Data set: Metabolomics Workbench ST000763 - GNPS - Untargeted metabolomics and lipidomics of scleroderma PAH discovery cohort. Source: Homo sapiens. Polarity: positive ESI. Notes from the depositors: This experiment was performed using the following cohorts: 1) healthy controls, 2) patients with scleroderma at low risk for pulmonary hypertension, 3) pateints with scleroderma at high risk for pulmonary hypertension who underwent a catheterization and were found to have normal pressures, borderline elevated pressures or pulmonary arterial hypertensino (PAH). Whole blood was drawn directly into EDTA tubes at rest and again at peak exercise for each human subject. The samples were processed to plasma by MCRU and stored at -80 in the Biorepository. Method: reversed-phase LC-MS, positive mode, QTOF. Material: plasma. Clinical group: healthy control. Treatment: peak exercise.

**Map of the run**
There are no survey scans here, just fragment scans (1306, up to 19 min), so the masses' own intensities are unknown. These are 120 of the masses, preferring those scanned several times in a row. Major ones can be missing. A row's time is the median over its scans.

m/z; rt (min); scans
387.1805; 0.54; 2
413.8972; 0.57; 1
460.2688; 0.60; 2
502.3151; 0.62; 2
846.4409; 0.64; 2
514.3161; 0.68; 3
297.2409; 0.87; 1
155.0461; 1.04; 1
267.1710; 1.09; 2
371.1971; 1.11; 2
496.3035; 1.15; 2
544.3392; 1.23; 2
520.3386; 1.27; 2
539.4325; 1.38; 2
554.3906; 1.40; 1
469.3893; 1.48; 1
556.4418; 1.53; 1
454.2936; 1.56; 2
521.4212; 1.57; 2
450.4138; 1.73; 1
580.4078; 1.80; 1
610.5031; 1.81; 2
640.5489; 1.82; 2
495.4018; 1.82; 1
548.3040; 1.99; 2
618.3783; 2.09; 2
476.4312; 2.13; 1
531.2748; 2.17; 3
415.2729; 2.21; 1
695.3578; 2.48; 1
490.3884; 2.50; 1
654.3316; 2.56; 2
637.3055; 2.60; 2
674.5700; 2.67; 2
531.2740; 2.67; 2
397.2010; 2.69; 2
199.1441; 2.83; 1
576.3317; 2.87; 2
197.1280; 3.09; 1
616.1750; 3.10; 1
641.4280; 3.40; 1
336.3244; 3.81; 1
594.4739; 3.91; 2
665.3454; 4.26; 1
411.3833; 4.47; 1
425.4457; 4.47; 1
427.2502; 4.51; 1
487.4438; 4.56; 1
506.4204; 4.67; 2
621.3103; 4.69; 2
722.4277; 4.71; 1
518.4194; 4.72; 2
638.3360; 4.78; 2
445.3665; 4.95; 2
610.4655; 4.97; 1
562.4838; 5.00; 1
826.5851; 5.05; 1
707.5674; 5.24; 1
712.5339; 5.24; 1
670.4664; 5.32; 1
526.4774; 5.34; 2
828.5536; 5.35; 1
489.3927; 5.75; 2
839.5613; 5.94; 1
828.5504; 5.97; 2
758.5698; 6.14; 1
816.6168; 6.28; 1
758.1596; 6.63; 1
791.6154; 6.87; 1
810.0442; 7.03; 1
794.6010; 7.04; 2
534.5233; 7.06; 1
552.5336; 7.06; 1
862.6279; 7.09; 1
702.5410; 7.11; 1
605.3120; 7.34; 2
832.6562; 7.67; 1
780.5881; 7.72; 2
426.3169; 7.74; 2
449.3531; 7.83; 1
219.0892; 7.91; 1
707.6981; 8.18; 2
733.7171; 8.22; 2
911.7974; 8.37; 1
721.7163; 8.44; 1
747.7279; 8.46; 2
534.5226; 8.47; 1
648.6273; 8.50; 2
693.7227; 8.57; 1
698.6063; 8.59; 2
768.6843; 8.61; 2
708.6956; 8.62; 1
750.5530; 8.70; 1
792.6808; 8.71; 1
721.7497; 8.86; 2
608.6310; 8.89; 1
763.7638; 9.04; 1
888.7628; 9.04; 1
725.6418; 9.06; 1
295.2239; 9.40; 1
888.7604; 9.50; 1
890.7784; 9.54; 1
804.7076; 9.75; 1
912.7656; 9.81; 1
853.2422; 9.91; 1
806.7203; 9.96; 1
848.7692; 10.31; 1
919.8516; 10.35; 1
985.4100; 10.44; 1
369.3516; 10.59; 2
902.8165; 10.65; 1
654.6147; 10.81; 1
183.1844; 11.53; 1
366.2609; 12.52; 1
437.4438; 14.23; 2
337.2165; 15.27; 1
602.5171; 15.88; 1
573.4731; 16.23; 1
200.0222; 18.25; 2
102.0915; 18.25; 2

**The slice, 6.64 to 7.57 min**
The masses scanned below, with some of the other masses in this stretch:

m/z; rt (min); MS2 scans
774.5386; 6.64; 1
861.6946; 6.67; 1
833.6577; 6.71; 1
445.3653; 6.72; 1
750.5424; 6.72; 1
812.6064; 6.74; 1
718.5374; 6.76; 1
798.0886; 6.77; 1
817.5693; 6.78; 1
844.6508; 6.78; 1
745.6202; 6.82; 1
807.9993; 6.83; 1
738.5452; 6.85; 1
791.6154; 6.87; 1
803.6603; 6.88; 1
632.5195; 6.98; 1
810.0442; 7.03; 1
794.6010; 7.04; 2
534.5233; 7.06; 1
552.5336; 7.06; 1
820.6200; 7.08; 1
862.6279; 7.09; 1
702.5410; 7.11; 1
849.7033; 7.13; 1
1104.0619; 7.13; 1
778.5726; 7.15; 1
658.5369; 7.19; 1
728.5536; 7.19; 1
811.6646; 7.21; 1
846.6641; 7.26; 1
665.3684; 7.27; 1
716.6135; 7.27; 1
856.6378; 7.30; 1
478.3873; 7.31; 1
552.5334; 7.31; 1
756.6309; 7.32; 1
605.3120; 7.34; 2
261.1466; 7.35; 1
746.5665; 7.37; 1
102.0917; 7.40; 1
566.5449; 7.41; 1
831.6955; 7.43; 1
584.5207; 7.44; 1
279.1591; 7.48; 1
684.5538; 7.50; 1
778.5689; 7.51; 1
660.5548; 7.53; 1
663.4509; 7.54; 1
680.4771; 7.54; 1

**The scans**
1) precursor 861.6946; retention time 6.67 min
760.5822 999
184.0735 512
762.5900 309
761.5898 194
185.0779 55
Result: Tentative composition C48H96N2O8P+. The selected precursor is its M+2 isotope peak. Estimated probability 0.50.

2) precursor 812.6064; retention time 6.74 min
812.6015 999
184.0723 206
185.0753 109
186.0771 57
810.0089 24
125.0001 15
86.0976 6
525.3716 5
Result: Tentative composition C46H85NO8P+. The selected precursor is its M+2 isotope peak. Estimated probability 0.81.

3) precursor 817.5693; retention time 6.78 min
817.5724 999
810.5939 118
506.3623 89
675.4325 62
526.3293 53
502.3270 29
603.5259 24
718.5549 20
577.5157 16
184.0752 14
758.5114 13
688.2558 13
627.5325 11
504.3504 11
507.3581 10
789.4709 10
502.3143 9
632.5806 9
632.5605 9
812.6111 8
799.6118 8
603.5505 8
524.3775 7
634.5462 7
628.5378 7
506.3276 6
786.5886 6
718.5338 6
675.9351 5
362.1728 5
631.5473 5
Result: Composition C46H83NaO8P+; not identified further. Another ion of the same compound would help confirm this.

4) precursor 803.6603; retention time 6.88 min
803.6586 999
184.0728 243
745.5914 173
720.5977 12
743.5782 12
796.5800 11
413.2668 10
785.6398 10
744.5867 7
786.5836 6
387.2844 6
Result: Tentative composition C45H92N2O7P+. A better scan would help confirm this. Estimated probability 0.74.
Peak formulas, by exact mass:
- 184.0728: C5H15NO4P+
- 745.5914: C41H82N2O7P+
- 803.6586: precursor

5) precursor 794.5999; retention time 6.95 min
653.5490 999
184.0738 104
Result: Tentative composition C46H85NO7P+. A better scan would help confirm this. Estimated probability 0.69.
Peak formulas, by exact mass:
- 184.0738: C5H15NO4P+

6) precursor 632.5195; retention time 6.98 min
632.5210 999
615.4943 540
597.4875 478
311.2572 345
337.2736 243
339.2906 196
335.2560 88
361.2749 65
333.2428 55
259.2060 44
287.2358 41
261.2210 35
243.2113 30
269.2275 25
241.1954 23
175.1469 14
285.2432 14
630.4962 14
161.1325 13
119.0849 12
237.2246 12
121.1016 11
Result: Composition C39H70NO5+; not identified further. Estimated probability 1.00. Likely class: Glycerolipids.
Peak formulas, by exact mass:
- 241.1954: C18H25+
- 243.2113: C18H27+
- 259.2060: C18H27O+
- 261.2210: C18H29O+
- 269.2275: C20H29+
- 287.2358: C20H31O+
- 311.2572: C19H35O3+
- 333.2428: C21H33O3+
- 337.2736: C21H37O3+
- 339.2906: C21H39O3+
- 361.2749: C23H37O3+
- 597.4875: C39H65O4+
- 632.5210: precursor

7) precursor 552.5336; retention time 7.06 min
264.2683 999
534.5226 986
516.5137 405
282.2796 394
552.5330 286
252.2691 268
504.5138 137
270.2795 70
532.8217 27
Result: The fragments point to ceramide: Cer 18:1;O2/17:0, C35H69NO3, [M+H]+.
Peak formulas, by exact mass:
- 252.2691: C17H34N+
- 264.2683: C18H34N+
- 270.2795: C17H36NO+
- 282.2796: C18H36NO+
- 504.5138: C34H66NO+
- 516.5137: C35H66NO+
- 534.5226: C35H68NO2+
- 552.5330: precursor

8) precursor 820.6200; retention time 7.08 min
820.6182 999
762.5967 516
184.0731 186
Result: Likely formula C48H86NO7P ([M+H]+, ion C48H87NO7P+). Estimated probability 0.83. Likely class: Glycerophospholipids.
Peak formulas, by exact mass:
- 184.0731: C5H15NO4P+
- 762.5967: C46H83O6P+•
- 820.6182: precursor

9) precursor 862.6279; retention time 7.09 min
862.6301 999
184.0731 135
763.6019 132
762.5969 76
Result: Tentative composition C50H89NO8P+. A better scan would help confirm this. Estimated probability 0.71.
Peak formulas, by exact mass:
- 184.0731: C5H15NO4P+
- 763.6019: C46H84O6P+
- 862.6301: precursor

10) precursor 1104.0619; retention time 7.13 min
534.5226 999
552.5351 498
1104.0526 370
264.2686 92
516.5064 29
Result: Appears at about the same time as scan 7, and the two masses fit one molecule, C35H69NO3, as [M+H]+ there and [2M+H]+ here. So this ion is probably C70H139N2O6+.

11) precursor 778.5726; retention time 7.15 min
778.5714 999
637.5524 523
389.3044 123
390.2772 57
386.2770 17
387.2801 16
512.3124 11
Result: Composition C45H81NO7P+; not identified further.

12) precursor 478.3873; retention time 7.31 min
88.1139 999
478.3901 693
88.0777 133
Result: Tentative composition C29H52NO4+. A better scan would help confirm this. Much of the strong signal is not assigned to this ion.

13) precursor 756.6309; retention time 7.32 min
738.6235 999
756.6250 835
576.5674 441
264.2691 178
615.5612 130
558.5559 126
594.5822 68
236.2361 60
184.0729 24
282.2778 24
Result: Precursor loses H2O to 738.6235, C6H12O6 to 576.5674. No formula scored well. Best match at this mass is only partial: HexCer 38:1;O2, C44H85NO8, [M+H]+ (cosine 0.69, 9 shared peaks).

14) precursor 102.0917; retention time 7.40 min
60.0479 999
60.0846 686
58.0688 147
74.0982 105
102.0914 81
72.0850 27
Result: Tentative composition C5H12NO+.

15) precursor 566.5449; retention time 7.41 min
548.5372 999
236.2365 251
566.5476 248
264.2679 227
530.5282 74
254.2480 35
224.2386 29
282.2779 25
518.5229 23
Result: Tentatively the lipid Cer 36:1;O2 (C36H71NO3, [M+H]+). Estimated probability 0.65.
Peak formulas, by exact mass:
- 236.2365: C16H30N+
- 264.2679: C18H34N+
- 530.5282: C36H68NO+
- 548.5372: C36H70NO2+
- 566.5476: precursor

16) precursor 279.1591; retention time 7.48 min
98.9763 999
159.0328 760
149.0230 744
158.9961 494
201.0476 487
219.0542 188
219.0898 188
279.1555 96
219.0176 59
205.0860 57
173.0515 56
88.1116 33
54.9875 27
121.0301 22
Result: Tentative composition C16H23O4+. May be an in-source fragment. Much of the strong signal is not assigned to this ion.

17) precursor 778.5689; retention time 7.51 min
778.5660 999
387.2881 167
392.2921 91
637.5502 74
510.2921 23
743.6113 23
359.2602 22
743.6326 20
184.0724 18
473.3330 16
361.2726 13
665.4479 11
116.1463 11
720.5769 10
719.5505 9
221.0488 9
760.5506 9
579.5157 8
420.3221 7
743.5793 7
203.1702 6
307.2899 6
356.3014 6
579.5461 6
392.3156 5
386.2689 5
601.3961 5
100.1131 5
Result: Precursor loses C2H8NO4P to 637.5502. No formula scored well. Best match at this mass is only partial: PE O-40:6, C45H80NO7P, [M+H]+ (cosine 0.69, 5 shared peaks). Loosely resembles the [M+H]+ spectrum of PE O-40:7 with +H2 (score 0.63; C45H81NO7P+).

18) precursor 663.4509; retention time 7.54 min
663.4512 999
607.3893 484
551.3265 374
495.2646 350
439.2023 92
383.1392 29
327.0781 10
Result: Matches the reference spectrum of Tris(2,4-di-tert-butylphenyl)phosphate. Formula C42H63O4P, ion [M+H]+, structure CC(C)(C)c1ccc(OP(=O)(Oc2ccc(C(C)(C)C)cc2C(C)(C)C)Oc2ccc(C(C)(C)C)cc2C(C)(C)C)c(C(C)(C)C)c1. (Organic phosphoric acids and derivatives).
Peak formulas, by exact mass:
- 383.1392: C22H24O4P+
- 439.2023: C26H32O4P+
- 495.2646: C30H40O4P+
- 551.3265: C34H48O4P+
- 607.3893: C38H56O4P+
- 663.4512: precursor

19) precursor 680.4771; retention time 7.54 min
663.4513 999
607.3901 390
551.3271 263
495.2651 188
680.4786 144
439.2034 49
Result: Elutes with scan 18, and the two masses fit one molecule, C42H63O4P, as [M+H]+ there and [M+NH4]+ here. Likely Tris(2,4-di-tert-butylphenyl)phosphate, CC(C)(C)c1ccc(OP(=O)(Oc2ccc(C(C)(C)C)cc2C(C)(C)C)Oc2ccc(C(C)(C)C)cc2C(C)(C)C)c(C(C)(C)C)c1 (C42H63O4P, [M+NH4]+). Estimated probability 0.73. Likely class: Organic phosphoric acids and derivatives.
Peak formulas, by exact mass:
- 439.2034: C26H32O4P+
- 495.2651: C30H40O4P+
- 551.3271: C34H48O4P+
- 607.3901: C38H56O4P+
- 663.4513: C42H64O4P+
- 680.4786: precursor
Possible structures for C42H63O4P [M+NH4]+ (probability):
- Tris(2,4-di-tert-butylphenyl)phosphate, CC(C)(C)c1ccc(OP(=O)(Oc2ccc(C(C)(C)C)cc2C(C)(C)C)Oc2ccc(C(C)(C)C)cc2C(C)(C)C)c(C(C)(C)C)c1 (73%)
- tris(3,5-ditert-butylphenyl) phosphate, CC(C)(C)c1cc(OP(=O)(Oc2cc(C(C)(C)C)cc(C(C)(C)C)c2)Oc2cc(C(C)(C)C)cc(C(C)(C)C)c2)cc(C(C)(C)C)c1 (4%)
- none of these (23%)

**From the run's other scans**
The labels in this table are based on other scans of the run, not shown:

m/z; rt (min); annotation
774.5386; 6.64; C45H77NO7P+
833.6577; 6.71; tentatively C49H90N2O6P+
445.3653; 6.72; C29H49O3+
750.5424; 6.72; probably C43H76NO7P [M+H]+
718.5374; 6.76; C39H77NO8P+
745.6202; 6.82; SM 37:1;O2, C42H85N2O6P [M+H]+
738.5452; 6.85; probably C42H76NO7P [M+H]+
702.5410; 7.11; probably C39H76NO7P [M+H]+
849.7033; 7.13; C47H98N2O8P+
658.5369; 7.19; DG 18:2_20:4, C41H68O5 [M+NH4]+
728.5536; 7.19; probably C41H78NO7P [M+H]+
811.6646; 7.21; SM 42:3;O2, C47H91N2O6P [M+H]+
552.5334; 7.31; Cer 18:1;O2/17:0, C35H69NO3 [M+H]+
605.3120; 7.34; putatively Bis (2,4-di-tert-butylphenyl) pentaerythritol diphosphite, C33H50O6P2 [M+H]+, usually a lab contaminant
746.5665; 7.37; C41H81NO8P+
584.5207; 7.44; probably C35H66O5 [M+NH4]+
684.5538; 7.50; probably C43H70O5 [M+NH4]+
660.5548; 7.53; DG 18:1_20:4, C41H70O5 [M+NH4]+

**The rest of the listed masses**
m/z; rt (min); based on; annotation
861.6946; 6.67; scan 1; perhaps an isotope peak of C48H96N2O8P+
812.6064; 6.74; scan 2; perhaps an isotope peak of C46H85NO8P+
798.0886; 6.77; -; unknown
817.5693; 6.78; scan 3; probably C46H83NaO8P+
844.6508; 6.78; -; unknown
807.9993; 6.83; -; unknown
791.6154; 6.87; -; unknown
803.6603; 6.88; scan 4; tentatively C45H92N2O7P+
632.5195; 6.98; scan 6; C39H70NO5+
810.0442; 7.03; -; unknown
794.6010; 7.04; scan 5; tentatively C46H85NO7P+
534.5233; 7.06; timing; probably [M+H-H2O]+ of the molecule that gives 552.5336 (Cer 18:1;O2/17:0)
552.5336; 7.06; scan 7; Cer 18:1;O2/17:0, C35H69NO3 [M+H]+
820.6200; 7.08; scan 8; probably C48H86NO7P [M+H]+
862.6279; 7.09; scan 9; tentatively C50H89NO8P+
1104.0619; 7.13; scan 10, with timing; probably [2M+H]+ of the molecule that gives 552.5336 (Cer 18:1;O2/17:0)
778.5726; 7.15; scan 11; probably C45H81NO7P+
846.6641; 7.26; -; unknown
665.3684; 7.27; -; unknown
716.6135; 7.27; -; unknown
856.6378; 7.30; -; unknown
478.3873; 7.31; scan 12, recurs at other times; tentatively C29H52NO4+ (the spectrum may be mixed) (perhaps background, or a peak's tail)
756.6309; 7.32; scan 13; unknown
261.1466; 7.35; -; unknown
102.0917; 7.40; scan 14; tentatively C5H12NO+
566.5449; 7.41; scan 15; tentatively Cer 36:1;O2, C36H71NO3 [M+H]+
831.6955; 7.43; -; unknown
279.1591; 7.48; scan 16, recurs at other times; tentatively C16H23O4+ (the spectrum may be mixed) (perhaps background, or a peak's tail)
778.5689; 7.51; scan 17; unknown
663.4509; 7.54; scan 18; putatively Tris(2,4-di-tert-butylphenyl)phosphate, C42H63O4P [M+H]+, usually a lab contaminant
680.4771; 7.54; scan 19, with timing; probably [M+NH4]+ of the molecule that gives 663.4509 (putatively Tris(2,4-di-tert-butylphenyl)phosphate), usually a lab contaminant

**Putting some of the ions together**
- At 7.06 min, 3 masses probably come from one molecule, Cer 18:1;O2/17:0 (C35H69NO3): 552.5336 [M+H]+, 534.5233 [M+H-H2O]+ and 1104.0619 [2M+H]+.
- At 7.54 min, 2 masses probably come from one molecule, putatively Tris(2,4-di-tert-butylphenyl)phosphate (C42H63O4P), usually a lab contaminant: 663.4509 [M+H]+ and 680.4771 [M+NH4]+.